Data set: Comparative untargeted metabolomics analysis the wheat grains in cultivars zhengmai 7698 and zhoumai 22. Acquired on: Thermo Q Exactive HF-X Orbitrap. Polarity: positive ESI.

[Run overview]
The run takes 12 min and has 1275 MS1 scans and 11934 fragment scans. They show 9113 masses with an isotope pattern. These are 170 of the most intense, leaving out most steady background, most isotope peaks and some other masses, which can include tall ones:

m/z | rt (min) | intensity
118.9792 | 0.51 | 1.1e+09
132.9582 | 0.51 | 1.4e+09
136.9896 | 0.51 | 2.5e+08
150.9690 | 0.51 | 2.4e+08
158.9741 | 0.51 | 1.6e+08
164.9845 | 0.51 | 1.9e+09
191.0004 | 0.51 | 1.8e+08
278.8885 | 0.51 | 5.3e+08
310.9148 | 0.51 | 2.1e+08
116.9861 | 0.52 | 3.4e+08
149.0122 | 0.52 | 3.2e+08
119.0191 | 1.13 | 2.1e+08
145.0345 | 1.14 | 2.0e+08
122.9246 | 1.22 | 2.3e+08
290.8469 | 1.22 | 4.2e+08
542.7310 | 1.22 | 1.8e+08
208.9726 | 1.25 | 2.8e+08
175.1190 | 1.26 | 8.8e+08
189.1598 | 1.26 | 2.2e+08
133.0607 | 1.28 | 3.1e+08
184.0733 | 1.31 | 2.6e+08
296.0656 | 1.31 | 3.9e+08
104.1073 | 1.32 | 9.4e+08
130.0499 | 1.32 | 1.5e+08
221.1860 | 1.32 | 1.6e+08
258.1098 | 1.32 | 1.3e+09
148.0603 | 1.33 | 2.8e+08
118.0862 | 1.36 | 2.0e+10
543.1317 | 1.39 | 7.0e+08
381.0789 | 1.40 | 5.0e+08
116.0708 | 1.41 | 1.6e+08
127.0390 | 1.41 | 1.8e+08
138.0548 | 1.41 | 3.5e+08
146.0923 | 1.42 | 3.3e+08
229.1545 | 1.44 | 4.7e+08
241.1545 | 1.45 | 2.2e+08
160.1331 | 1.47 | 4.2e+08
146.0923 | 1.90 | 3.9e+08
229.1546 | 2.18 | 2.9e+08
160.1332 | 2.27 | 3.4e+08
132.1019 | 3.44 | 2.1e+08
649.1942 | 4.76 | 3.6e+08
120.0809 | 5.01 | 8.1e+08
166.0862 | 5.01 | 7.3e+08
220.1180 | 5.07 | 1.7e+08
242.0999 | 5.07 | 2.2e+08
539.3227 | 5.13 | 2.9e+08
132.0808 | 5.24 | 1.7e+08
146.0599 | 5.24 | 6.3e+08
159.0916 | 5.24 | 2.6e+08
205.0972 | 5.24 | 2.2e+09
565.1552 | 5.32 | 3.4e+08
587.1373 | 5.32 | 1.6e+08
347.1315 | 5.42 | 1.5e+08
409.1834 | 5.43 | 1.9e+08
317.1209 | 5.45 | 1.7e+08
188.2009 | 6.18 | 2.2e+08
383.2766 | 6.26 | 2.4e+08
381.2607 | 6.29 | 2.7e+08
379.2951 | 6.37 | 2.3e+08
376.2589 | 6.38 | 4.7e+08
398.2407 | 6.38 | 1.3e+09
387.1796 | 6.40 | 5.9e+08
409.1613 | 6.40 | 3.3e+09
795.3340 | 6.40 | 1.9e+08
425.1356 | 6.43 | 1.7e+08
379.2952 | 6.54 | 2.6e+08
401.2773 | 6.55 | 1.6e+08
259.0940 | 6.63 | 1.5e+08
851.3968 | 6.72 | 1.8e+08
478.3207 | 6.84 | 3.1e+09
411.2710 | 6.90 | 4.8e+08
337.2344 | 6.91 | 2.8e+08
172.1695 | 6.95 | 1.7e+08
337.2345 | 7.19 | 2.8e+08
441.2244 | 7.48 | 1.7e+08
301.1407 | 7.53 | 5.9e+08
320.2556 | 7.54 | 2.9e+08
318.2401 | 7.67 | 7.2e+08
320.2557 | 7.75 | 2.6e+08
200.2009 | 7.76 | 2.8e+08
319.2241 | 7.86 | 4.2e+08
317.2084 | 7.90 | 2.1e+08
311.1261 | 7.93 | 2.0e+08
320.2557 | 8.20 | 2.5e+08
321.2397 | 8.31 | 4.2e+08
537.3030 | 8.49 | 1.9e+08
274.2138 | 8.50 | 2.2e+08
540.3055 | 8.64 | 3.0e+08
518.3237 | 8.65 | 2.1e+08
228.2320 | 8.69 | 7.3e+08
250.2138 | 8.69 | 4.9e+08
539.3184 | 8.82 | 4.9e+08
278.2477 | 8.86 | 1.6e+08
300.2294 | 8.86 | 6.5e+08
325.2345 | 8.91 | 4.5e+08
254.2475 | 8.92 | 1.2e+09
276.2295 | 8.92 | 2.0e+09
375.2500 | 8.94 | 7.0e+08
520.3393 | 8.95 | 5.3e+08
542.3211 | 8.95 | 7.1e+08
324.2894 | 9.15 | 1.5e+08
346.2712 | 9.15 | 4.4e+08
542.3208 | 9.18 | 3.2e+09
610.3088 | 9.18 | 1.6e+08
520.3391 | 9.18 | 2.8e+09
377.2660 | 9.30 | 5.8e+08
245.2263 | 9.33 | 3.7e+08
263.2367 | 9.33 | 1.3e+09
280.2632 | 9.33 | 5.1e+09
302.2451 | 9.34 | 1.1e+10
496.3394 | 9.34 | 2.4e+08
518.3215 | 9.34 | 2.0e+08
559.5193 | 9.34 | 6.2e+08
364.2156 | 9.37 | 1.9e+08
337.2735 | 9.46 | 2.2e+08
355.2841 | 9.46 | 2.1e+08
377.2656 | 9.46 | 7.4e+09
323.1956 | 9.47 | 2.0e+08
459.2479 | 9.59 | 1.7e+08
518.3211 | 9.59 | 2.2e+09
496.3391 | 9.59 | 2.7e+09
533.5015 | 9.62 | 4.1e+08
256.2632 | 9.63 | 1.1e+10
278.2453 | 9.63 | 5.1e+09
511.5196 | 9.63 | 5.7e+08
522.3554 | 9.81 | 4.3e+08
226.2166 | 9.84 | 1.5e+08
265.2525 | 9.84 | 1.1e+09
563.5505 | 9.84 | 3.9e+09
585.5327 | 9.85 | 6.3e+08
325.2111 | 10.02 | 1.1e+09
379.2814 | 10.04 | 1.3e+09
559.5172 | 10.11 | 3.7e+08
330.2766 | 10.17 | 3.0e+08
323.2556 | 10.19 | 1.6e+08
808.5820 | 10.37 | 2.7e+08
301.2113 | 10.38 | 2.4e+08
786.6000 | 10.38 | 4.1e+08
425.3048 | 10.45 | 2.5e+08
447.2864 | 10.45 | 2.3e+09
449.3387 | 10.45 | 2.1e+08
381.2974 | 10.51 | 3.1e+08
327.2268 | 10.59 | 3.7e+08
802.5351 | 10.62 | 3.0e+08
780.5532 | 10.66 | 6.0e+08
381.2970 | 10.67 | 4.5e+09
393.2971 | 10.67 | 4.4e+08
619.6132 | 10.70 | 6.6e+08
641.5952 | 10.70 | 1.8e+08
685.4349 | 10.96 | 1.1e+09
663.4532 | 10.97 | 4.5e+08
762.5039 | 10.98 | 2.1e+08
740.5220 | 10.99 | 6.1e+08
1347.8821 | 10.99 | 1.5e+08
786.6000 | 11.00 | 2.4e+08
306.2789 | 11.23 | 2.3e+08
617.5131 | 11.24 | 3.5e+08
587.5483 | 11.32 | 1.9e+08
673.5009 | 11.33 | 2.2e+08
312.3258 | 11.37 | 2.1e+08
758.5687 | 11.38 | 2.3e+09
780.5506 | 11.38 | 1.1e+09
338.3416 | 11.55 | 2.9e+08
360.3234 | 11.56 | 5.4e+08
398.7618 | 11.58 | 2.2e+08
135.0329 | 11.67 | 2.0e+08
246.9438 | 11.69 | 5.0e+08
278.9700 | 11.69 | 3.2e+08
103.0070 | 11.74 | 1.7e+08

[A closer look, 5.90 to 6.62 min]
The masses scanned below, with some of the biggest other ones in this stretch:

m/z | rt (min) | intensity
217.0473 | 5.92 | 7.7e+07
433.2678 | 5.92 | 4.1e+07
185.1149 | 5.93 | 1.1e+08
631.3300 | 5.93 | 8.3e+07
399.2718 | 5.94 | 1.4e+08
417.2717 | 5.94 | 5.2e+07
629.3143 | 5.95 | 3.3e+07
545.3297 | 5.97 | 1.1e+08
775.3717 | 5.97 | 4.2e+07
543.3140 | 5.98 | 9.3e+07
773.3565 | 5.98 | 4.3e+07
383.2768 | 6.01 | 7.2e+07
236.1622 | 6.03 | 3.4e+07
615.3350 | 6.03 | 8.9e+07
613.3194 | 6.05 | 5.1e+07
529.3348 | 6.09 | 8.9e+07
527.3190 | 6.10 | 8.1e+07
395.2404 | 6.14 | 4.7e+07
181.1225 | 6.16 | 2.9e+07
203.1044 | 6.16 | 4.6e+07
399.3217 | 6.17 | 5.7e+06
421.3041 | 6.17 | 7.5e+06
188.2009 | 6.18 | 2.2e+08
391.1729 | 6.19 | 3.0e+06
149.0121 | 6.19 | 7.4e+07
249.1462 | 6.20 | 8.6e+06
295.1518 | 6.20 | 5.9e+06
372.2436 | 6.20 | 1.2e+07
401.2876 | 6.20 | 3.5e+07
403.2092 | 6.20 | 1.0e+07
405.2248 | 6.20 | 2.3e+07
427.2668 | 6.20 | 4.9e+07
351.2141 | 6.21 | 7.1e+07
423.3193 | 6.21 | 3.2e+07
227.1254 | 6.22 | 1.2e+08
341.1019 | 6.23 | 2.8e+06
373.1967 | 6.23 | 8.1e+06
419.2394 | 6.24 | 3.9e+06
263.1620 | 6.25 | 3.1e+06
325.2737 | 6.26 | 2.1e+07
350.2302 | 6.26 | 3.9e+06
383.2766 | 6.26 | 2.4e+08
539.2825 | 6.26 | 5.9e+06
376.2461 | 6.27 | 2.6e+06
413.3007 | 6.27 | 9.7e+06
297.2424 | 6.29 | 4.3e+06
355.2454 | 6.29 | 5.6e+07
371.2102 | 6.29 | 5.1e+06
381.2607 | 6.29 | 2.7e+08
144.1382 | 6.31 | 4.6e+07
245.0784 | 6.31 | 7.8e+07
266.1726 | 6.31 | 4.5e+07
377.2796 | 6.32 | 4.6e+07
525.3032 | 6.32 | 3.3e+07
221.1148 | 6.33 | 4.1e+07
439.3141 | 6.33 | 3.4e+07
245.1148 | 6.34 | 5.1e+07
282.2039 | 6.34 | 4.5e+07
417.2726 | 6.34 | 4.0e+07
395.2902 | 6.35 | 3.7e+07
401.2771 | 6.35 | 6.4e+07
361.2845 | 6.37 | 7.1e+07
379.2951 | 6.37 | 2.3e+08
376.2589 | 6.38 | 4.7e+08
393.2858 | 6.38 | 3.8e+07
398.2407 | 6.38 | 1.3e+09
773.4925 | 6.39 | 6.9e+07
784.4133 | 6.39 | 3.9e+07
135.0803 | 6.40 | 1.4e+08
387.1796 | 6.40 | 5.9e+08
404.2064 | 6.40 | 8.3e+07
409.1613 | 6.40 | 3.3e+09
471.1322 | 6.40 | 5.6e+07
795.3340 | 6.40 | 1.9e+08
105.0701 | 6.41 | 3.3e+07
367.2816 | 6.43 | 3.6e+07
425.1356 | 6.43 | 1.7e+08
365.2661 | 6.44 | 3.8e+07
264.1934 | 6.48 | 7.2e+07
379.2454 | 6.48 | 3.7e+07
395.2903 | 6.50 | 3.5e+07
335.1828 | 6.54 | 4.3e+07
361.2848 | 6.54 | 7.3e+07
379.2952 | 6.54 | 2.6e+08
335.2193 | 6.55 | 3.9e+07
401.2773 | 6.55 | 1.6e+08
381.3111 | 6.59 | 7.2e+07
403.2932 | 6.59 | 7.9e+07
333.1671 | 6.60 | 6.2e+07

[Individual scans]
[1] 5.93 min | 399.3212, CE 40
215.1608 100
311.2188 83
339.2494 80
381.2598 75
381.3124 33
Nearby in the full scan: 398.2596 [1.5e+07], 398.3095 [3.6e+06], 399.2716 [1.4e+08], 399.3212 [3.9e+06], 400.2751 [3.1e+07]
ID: Best ion formula, uncertain: C22H43N2O4+. Another ion of the same compound would help confirm this. The spectrum may be mixed.

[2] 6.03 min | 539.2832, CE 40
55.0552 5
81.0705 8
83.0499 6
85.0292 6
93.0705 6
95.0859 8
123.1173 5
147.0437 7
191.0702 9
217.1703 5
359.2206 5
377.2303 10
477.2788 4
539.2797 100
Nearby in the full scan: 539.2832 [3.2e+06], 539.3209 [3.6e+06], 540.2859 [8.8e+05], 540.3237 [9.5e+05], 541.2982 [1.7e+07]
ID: Losses from the precursor: C6H10O5 to 377.2303, C6H12O6 to 359.2206. By mass alone: 123.1173 C9H15+, 95.0859 C7H11+, 93.0705 C7H9+, 85.0292 C4H5O2+, 83.0499 C5H7O+, 81.0705 C6H9+. The spectrum may be mixed.

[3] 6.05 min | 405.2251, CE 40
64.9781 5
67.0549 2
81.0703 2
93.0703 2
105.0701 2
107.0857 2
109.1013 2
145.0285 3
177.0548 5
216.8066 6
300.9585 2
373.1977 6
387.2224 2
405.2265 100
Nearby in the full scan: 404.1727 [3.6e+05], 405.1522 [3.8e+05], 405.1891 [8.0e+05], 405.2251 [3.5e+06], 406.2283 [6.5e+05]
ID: By mass alone: 109.1013 C8H13+, 107.0857 C8H11+, 105.0701 C8H9+, 93.0703 C7H9+, 81.0703 C6H9+, 67.0549 C5H7+.

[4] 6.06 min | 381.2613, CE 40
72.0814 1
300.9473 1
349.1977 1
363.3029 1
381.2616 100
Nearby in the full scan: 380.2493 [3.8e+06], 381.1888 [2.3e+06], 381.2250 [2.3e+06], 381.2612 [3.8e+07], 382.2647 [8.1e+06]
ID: Best ion formula, uncertain: C20H38NaO5+. This scan alone may not settle the call.

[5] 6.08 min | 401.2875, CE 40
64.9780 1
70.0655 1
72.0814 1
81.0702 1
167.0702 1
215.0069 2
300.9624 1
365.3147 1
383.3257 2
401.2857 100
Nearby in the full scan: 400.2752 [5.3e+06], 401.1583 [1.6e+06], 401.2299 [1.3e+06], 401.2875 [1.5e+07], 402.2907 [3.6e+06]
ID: By mass alone: 81.0702 C6H9+, 72.0814 C4H10N+, 70.0655 C4H8N+.

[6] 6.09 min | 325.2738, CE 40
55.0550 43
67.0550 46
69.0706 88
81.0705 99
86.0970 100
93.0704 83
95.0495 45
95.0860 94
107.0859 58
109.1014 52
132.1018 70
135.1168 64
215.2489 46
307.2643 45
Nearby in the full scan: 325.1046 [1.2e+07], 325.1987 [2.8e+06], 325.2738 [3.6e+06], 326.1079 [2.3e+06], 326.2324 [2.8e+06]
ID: Losses from the precursor: H2O to 307.2643. By mass alone: 135.1168 C10H15+, 109.1014 C8H13+, 107.0859 C8H11+, 95.0860 C7H11+, 95.0495 C6H7O+, 93.0704 C7H9+, 86.0970 C5H12N+, 81.0705 C6H9+, 69.0706 C5H9+, 67.0550 C5H7+, 55.0550 C4H7+. The spectrum may be mixed.

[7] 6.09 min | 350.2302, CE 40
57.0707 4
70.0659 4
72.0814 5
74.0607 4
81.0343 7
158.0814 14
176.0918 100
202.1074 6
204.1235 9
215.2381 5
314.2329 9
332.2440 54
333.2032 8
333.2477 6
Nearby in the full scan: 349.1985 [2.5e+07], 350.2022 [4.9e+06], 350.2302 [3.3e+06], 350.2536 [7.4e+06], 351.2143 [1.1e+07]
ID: Best ion formula, uncertain: C18H33NNaO4+. Another ion of the same compound would help confirm this. Confidence 0.67. The spectrum may be mixed.
Fragment ions:
m/z 333.2032 C18H30NaO4+
m/z 314.2329 C17H32NO4+
m/z 215.2381 C14H31O+
m/z 204.1235 C9H18NO4+
m/z 202.1074 C9H16NO4+
m/z 176.0918 C7H14NO4+
m/z 158.0814 C7H12NO3+
m/z 81.0343 C5H5O+
m/z 72.0814 C4H10N+
m/z 70.0659 C4H8N+
m/z 57.0707 C4H9+

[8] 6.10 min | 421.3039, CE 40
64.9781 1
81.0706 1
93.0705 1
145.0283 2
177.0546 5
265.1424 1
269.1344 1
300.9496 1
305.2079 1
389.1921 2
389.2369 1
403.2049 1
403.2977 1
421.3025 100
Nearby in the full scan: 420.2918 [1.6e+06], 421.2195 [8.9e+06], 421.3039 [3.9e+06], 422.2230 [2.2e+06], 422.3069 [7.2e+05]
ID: Best ion formula, uncertain: C22H42N2NaO4+. Another ion of the same compound would help confirm this. Confidence 0.77. The spectrum may be mixed.
Fragment ions:
m/z 421.3025 precursor
m/z 265.1424 C13H22NaO4+
m/z 177.0546 C10H9O3+
m/z 145.0283 C9H5O2+
m/z 93.0705 C7H9+
m/z 81.0706 C6H9+

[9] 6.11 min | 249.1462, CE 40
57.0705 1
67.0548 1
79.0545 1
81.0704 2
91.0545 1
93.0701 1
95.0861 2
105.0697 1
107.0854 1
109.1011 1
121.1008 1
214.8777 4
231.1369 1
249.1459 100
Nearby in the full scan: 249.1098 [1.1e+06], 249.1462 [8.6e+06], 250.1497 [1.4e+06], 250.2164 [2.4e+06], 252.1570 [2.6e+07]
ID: Losses from the precursor: H2O to 231.1369. By mass alone: 109.1011 C8H13+, 107.0854 C8H11+, 95.0861 C7H11+, 93.0701 C7H9+, 81.0704 C6H9+, 79.0545 C6H7+, 67.0548 C5H7+, 57.0705 C4H9+.

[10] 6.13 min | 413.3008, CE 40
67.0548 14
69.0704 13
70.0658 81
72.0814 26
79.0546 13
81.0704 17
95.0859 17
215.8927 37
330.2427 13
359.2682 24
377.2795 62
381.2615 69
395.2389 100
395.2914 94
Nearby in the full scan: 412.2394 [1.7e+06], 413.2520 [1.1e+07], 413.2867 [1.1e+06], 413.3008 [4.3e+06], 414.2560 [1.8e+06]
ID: C22H41N2O5+; most likely C22H40N2O5 as [M+H]+. No structure assigned. This scan alone may not settle the call. Confidence 0.71. The spectrum may be mixed.
Fragment ions:
m/z 395.2914 C22H39N2O4+
m/z 377.2795 C22H37N2O3+
m/z 330.2427 C21H32NO2+
m/z 95.0859 C7H11+
m/z 81.0704 C6H9+
m/z 79.0546 C6H7+
m/z 72.0814 C4H10N+
m/z 70.0658 C4H8N+
m/z 69.0704 C5H9+
m/z 67.0548 C5H7+

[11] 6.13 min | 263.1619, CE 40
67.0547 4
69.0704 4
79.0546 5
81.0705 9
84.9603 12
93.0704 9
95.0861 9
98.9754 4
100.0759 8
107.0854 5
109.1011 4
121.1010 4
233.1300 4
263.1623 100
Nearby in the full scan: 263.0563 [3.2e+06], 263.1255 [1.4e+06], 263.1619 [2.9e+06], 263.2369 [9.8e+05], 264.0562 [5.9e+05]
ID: Best ion formula, uncertain: C14H24NaO3+. Confidence 0.81. The spectrum may be mixed.
Fragment ions:
m/z 263.1623 precursor
m/z 121.1010 C9H13+
m/z 109.1011 C8H13+
m/z 107.0854 C8H11+
m/z 95.0861 C7H11+
m/z 93.0704 C7H9+
m/z 81.0705 C6H9+
m/z 79.0546 C6H7+
m/z 69.0704 C5H9+
m/z 67.0547 C5H7+

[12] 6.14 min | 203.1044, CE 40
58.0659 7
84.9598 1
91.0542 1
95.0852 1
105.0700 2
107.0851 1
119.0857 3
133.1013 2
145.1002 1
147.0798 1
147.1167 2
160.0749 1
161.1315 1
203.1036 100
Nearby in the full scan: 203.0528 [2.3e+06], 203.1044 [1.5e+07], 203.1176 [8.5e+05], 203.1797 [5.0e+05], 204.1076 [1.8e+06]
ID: Composition C11H16NaO2+; not identified further. Another ion of the same compound would help confirm this. Confidence 0.98.
Fragment ions:
m/z 203.1036 precursor
m/z 133.1013 C10H13+
m/z 119.0857 C9H11+
m/z 107.0851 C8H11+
m/z 105.0700 C8H9+
m/z 95.0852 C7H11+
m/z 91.0542 C7H7+

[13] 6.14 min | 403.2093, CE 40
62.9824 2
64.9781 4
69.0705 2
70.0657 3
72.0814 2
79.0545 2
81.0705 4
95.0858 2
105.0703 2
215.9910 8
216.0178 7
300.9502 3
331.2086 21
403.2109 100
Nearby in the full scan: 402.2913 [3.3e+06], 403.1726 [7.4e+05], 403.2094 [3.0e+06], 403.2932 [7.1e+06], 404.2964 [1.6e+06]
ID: By mass alone: 105.0703 C8H9+, 95.0858 C7H11+, 81.0705 C6H9+, 79.0545 C6H7+, 72.0814 C4H10N+, 70.0657 C4H8N+, 69.0705 C5H9+. The spectrum may be mixed.

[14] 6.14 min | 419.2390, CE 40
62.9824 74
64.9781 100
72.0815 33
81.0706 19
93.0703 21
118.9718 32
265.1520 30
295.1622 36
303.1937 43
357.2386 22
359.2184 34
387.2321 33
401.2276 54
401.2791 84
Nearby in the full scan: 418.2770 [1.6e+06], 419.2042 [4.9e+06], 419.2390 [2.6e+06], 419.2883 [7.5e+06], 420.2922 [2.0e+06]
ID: Losses from the precursor: C2H4O2 to 359.2184. By mass alone: 93.0703 C7H9+, 81.0706 C6H9+, 72.0815 C4H10N+. The spectrum may be mixed.

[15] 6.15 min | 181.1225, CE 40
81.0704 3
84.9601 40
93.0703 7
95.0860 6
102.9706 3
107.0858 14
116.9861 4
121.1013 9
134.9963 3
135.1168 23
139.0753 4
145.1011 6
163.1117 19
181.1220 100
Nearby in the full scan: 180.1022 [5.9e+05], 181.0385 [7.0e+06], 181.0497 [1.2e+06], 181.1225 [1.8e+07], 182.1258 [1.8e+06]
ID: [M+H]+ of C11H16O2; best candidate, uncertain: Dihydroactinidiolide, CC1(C)CCCC2(C)OC(=O)C=C12. Confidence 0.57.
Fragment ions:
m/z 181.1220 precursor
m/z 163.1117 C11H15O+
m/z 145.1011 C11H13+
m/z 139.0753 C8H11O2+
m/z 135.1168 C10H15+
m/z 121.1013 C9H13+
m/z 107.0858 C8H11+
m/z 95.0860 C7H11+
m/z 93.0703 C7H9+
m/z 81.0704 C6H9+
Structure candidates for C11H16O2 [M+H]+, most likely first:
Dihydroactinidiolide, CC1(C)CCCC2(C)OC(=O)C=C12: 57%
6,6,8-trimethyl-2-oxabicyclo[3.3.1]non-7-en-3-one, CC1=CC(C)(C)C2CC(=O)OC1C2: 5%
CC1=C(C)C2(C)CC(=O)OC2(C)C1: 3%
2-(3,3-dimethyl-2-bicyclo[2.2.1]heptanylidene)acetic acid, CC1(C)C(=CC(=O)O)C2CCC1C2: 3%
none of these: 32%

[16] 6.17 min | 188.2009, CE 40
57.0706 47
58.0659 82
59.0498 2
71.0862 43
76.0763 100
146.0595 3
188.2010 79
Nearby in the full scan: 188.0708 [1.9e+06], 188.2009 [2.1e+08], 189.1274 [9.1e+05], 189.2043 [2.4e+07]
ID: C11H26NO+; most likely C11H25NO as [M+H]+. No structure assigned. Confidence 1.00. Class: Organonitrogen compounds.
Fragment ions:
m/z 188.2010 precursor
m/z 76.0763 C3H10NO+
m/z 71.0862 C5H11+
m/z 58.0659 C3H8N+
m/z 57.0706 C4H9+

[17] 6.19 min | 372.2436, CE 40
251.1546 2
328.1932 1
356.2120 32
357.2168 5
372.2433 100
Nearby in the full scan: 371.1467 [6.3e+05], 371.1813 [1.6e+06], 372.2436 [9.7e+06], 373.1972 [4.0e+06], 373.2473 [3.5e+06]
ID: Composition C25H30N3+; not identified further. Confidence 1.00. Class: Benzene and substituted derivatives.
Fragment ions:
m/z 372.2433 precursor
m/z 356.2120 C24H26N3+
m/z 251.1546 C17H19N2+

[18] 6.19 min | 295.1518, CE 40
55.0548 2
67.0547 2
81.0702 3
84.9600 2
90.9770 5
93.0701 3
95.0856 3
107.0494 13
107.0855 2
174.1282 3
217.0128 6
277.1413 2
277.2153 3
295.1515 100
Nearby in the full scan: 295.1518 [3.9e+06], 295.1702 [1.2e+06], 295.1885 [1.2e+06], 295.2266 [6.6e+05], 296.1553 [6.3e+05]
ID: C14H24NaO5+; most likely C14H24O5 as [M+Na]+. No structure assigned. Confidence 0.89. The spectrum may be mixed.
Fragment ions:
m/z 295.1515 precursor
m/z 277.1413 C14H22NaO4+
m/z 107.0855 C8H11+
m/z 107.0494 C7H7O+
m/z 95.0856 C7H11+
m/z 93.0701 C7H9+
m/z 81.0702 C6H9+
m/z 67.0547 C5H7+
m/z 55.0548 C4H7+

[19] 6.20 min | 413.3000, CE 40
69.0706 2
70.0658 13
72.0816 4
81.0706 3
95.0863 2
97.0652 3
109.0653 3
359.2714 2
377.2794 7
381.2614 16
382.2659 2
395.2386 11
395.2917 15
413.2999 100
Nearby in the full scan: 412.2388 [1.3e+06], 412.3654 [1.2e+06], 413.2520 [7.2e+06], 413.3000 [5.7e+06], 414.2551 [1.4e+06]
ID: C22H41N2O5+; most likely C22H40N2O5 as [M+H]+. No structure assigned. This scan alone may not settle the call. Confidence 0.71. The spectrum may be mixed.
Fragment ions:
m/z 413.2999 precursor
m/z 395.2917 C22H39N2O4+
m/z 359.2714 C22H35N2O2+
m/z 109.0653 C7H9O+
m/z 97.0652 C6H9O+
m/z 95.0863 C7H11+
m/z 81.0706 C6H9+
m/z 72.0816 C4H10N+
m/z 70.0658 C4H8N+
m/z 69.0706 C5H9+

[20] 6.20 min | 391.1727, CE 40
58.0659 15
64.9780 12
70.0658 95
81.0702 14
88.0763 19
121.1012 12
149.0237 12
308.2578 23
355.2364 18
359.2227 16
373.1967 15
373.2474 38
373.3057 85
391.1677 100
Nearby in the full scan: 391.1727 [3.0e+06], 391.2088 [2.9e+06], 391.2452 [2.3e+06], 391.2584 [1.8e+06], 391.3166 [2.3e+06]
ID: By mass alone: 121.1012 C9H13+, 88.0763 C4H10NO+, 81.0702 C6H9+, 70.0658 C4H8N+, 58.0659 C3H8N+. The spectrum may be mixed.

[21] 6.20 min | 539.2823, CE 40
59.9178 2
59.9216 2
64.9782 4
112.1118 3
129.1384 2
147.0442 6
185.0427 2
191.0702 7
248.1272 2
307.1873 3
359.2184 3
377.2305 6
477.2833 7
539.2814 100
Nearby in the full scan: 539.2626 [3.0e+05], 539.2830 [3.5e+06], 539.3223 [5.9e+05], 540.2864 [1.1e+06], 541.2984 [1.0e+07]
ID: C26H44NaO10+; most likely C26H44O10 as [M+Na]+. No structure assigned. Confidence 0.79.
Fragment ions:
m/z 539.2814 precursor
m/z 477.2833 C25H42NaO7+
m/z 377.2305 C20H34NaO5+
m/z 191.0702 C11H11O3+
m/z 185.0427 C6H10NaO5+
m/z 147.0442 C9H7O2+

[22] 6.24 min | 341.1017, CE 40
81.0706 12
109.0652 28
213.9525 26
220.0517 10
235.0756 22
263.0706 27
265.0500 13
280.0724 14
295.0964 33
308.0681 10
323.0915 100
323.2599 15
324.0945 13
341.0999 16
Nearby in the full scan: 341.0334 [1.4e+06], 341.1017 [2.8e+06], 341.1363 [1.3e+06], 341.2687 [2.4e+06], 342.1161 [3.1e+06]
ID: C19H17O6+; most likely C19H16O6 as [M+H]+. No structure assigned. Confidence 0.95.
Fragment ions:
m/z 341.0999 precursor
m/z 323.0915 C19H15O5+
m/z 308.0681 C18H12O5+•
m/z 295.0964 C18H15O4+
m/z 265.0500 C16H9O4+
m/z 263.0706 C17H11O3+
m/z 235.0756 C16H11O2+
m/z 220.0517 C15H8O2+•
m/z 109.0652 C7H9O+
m/z 81.0706 C6H9+

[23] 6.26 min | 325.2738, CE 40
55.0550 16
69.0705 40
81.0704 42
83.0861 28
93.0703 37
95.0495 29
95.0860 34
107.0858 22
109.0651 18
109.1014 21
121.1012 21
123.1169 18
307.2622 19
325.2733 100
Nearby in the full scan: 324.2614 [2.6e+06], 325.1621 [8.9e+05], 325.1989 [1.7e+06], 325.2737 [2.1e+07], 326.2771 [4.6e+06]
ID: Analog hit: FA 20:3;O2 | [M+H]+ | delta -13.9793 | +H2 -O. Ion C20H37O3+, neutral C20H36O3. Most simply a carbonyl reduced to CH2, position undetermined. Treat the relationship as a lead only.
Fragment ions:
m/z 325.2733 precursor
m/z 123.1169 C9H15+
m/z 121.1012 C9H13+
m/z 109.1014 C8H13+
m/z 109.0651 C7H9O+
m/z 107.0858 C8H11+
m/z 95.0860 C7H11+
m/z 95.0495 C6H7O+
m/z 93.0703 C7H9+
m/z 83.0861 C6H11+
m/z 81.0704 C6H9+
m/z 69.0705 C5H9+
m/z 55.0550 C4H7+

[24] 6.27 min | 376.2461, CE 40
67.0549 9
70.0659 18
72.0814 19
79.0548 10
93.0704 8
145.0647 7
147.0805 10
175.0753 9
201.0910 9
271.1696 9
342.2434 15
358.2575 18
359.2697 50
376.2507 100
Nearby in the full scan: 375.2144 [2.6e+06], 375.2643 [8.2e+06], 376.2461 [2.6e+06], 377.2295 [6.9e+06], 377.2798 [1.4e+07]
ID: By mass alone: 93.0704 C7H9+, 79.0548 C6H7+, 72.0814 C4H10N+, 70.0659 C4H8N+, 67.0549 C5H7+.

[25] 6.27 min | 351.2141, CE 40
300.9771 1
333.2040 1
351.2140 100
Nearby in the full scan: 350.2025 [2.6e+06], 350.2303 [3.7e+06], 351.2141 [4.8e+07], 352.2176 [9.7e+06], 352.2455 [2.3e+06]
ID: C18H32NaO5+; most likely C18H32O5 as [M+Na]+. No structure assigned. Confidence 0.81.
Fragment ions:
m/z 351.2140 precursor
m/z 333.2040 C18H30NaO4+

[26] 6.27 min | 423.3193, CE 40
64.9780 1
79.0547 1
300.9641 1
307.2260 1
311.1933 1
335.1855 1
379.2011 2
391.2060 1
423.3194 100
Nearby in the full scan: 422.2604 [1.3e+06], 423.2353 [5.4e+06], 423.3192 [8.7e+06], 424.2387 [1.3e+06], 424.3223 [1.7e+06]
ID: Composition C22H44N2NaO4+; not identified further. Another ion of the same compound would help confirm this.

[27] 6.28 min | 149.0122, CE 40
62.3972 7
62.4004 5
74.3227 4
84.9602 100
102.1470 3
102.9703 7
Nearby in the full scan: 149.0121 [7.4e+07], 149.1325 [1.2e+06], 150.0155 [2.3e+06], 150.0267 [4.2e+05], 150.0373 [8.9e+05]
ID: Probably not a sample metabolite as such: calcium adduct ion, CaC3H9O4+. Confidence 0.96.

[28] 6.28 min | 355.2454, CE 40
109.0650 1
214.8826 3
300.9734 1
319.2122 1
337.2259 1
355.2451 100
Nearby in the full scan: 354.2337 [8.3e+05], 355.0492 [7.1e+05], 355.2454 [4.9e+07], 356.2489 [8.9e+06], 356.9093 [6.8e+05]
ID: Best ion formula, uncertain: C18H36NaO5+. This scan alone may not settle the call.

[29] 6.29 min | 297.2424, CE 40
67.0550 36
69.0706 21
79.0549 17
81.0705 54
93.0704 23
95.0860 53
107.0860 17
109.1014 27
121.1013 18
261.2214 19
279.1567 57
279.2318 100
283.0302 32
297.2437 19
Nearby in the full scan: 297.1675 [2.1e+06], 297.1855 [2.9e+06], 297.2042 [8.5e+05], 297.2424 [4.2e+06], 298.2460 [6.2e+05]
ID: Composition C18H33O3+; not identified further. Confidence 1.00.
Fragment ions:
m/z 297.2437 precursor
m/z 279.2318 C18H31O2+
m/z 261.2214 C18H29O+
m/z 121.1013 C9H13+
m/z 109.1014 C8H13+
m/z 107.0860 C8H11+
m/z 95.0860 C7H11+
m/z 93.0704 C7H9+
m/z 81.0705 C6H9+
m/z 79.0549 C6H7+
m/z 69.0706 C5H9+
m/z 67.0550 C5H7+

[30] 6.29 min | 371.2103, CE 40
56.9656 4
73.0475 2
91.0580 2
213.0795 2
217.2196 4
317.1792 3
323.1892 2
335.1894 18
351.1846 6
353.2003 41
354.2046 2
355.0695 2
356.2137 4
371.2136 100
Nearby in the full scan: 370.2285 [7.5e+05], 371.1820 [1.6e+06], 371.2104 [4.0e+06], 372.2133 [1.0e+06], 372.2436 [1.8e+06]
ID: Probably not a sample metabolite as such: calcium adduct ion, CaC18H35O5+. Confidence 0.53.

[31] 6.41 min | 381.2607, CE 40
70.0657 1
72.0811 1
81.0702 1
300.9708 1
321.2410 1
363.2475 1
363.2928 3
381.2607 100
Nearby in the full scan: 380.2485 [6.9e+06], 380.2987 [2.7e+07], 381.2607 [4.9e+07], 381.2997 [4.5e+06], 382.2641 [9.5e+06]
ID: Losses from the precursor: C2H4O2 to 321.2410. By mass alone: 81.0702 C6H9+, 72.0811 C4H10N+, 70.0657 C4H8N+.

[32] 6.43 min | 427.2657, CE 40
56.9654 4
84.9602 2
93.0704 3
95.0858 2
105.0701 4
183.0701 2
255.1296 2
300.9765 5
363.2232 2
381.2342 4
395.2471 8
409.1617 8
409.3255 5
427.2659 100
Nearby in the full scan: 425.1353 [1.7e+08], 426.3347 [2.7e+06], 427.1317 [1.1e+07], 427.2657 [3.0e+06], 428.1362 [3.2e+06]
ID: Best ion formula, uncertain: C21H40NaO7+. This scan alone may not settle the call. The spectrum may be mixed.

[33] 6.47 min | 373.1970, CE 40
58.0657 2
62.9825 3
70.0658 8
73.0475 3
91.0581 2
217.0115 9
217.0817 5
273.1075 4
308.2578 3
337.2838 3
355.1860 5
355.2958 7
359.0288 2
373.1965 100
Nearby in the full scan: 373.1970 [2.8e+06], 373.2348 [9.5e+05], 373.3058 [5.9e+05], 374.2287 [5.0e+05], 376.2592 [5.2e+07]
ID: Elutes with scan 25, and together they fit one molecule, C18H32O5, as [M+Na]+ there and [M+2Na-H]+ here. Going by this scan only: By mass alone: 70.0658 C4H8N+, 58.0657 C3H8N+.

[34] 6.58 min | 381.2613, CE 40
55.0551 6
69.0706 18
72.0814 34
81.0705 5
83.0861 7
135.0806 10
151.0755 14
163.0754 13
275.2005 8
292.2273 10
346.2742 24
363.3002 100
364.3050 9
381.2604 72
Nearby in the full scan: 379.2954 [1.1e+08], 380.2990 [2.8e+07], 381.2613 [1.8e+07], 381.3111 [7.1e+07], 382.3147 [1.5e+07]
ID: By mass alone: 135.0806 C9H11O+, 83.0861 C6H11+, 81.0705 C6H9+, 72.0814 C4H10N+, 69.0706 C5H9+. The spectrum may be mixed.

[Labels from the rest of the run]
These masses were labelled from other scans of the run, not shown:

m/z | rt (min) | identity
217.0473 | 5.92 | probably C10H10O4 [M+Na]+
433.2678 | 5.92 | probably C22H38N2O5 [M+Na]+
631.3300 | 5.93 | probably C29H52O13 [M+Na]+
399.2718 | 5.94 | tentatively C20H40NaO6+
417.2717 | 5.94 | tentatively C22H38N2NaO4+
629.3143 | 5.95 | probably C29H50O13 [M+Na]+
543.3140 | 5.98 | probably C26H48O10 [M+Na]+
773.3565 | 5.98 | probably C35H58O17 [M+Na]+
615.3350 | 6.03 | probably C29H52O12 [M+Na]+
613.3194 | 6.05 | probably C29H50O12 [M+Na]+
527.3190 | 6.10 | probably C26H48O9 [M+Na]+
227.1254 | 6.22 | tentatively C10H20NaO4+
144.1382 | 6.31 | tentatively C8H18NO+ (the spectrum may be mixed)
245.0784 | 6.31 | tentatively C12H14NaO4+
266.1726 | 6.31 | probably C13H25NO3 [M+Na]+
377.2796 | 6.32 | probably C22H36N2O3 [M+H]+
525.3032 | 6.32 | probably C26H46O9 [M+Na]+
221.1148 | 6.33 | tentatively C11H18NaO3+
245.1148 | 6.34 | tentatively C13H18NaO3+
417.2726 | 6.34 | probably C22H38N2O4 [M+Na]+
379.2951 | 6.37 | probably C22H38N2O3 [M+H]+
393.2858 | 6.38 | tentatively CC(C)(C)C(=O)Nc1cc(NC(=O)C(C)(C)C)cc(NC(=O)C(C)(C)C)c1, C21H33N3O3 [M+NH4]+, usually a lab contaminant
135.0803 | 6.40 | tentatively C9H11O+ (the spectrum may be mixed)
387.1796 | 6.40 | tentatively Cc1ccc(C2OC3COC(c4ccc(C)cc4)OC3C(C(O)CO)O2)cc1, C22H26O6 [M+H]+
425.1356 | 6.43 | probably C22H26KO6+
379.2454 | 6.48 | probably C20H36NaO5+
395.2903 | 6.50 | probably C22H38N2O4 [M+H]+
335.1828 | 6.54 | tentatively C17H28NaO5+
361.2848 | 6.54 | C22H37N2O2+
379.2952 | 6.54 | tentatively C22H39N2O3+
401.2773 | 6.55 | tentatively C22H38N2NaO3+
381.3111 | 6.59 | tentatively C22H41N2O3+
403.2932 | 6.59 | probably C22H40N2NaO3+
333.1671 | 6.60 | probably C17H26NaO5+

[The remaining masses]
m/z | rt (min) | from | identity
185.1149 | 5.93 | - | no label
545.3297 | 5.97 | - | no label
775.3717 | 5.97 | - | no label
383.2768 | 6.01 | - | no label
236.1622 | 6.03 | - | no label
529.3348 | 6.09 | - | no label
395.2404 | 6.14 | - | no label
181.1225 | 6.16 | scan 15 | tentatively Dihydroactinidiolide, C11H16O2 [M+H]+
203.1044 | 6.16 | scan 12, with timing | probably [M+Na]+ of the molecule that gives 181.1225 (tentatively Dihydroactinidiolide)
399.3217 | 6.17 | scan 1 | tentatively C22H43N2O4+ (the spectrum may be mixed)
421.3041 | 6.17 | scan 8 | tentatively C22H42N2NaO4+ (the spectrum may be mixed)
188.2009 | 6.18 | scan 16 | probably C11H25NO [M+H]+
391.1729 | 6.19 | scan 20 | no label
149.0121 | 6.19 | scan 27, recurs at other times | probably a calcium adduct ion (perhaps background, or a peak's tail)
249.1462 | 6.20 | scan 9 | no label
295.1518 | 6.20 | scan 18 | probably C14H24O5 [M+Na]+ (the spectrum may be mixed)
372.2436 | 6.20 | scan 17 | C25H30N3+
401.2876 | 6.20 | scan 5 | no label
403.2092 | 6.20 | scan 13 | no label
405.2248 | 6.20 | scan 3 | no label
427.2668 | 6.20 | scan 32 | tentatively C21H40NaO7+ (the spectrum may be mixed)
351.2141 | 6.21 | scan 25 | probably C18H32O5 [M+Na]+
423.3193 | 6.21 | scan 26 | probably C22H44N2NaO4+
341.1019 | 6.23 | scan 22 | probably C19H16O6 [M+H]+
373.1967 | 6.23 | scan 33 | no label
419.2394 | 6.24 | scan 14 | no label
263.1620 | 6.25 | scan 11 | tentatively C14H24NaO3+ (the spectrum may be mixed)
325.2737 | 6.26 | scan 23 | probably C20H36O3 [M+H]+
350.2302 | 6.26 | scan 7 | tentatively C18H33NNaO4+ (the spectrum may be mixed)
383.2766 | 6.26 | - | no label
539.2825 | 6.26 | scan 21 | probably C26H44O10 [M+Na]+
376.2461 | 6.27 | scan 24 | no label
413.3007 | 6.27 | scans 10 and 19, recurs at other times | probably C22H40N2O5 [M+H]+ (the spectrum may be mixed) (perhaps background, or a peak's tail)
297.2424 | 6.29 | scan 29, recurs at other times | C18H33O3+ (perhaps background, or a peak's tail)
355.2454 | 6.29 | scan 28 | tentatively C18H36NaO5+
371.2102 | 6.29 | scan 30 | probably a calcium adduct ion
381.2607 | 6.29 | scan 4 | tentatively C20H38NaO5+
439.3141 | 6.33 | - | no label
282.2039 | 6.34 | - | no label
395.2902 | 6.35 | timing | probably [M+H]+ of the molecule that gives 417.2726 (C22H38N2O4)
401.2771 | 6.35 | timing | probably [M+Na]+ of the molecule that gives 379.2951 (C22H38N2O3)
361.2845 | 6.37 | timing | probably [M+H-H2O]+ of the molecule that gives 379.2951 (C22H38N2O3)
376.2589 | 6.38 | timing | probably [M+H]+ of the molecule that gives 393.2858 (C21H33N3O3), usually a lab contaminant
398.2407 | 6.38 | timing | probably [M+Na]+ of the molecule that gives 393.2858 (C21H33N3O3), usually a lab contaminant
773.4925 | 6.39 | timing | probably [2M+Na]+ of the molecule that gives 393.2858 (C21H33N3O3), usually a lab contaminant
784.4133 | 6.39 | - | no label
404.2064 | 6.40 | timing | probably [M+NH4]+ of the molecule that gives 387.1796 (C22H26O6)
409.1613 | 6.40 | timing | probably [M+Na]+ of the molecule that gives 387.1796 (C22H26O6)
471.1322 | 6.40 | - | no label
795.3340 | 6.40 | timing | probably [2M+Na]+ of the molecule that gives 387.1796 (C22H26O6)
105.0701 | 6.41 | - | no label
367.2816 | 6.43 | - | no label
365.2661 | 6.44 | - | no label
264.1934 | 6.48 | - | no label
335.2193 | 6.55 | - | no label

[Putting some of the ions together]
- At 6.16 min, 2 masses probably come from one molecule, tentatively Dihydroactinidiolide (C11H16O2): 181.1225 [M+H]+ and 203.1044 [M+Na]+.
- At 6.34 min, 2 masses probably come from one molecule, C22H38N2O4: 417.2726 [M+Na]+ and 395.2902 [M+H]+.
- At 6.37 min, 3 masses probably come from one molecule, C22H38N2O3: 379.2951 [M+H]+, 401.2771 [M+Na]+ and 361.2845 [M+H-H2O]+.
- At 6.38 min, 4 masses probably come from one molecule, tentatively CC(C)(C)C(=O)Nc1cc(NC(=O)C(C)(C)C)cc(NC(=O)C(C)(C)C)c1 (C21H33N3O3), usually a lab contaminant: 393.2858 [M+NH4]+, 376.2589 [M+H]+, 398.2407 [M+Na]+ and 773.4925 [2M+Na]+.
- At 6.40 min, 4 masses probably come from one molecule, tentatively Cc1ccc(C2OC3COC(c4ccc(C)cc4)OC3C(C(O)CO)O2)cc1 (C22H26O6): 387.1796 [M+H]+, 409.1613 [M+Na]+, 404.2064 [M+NH4]+ and 795.3340 [2M+Na]+.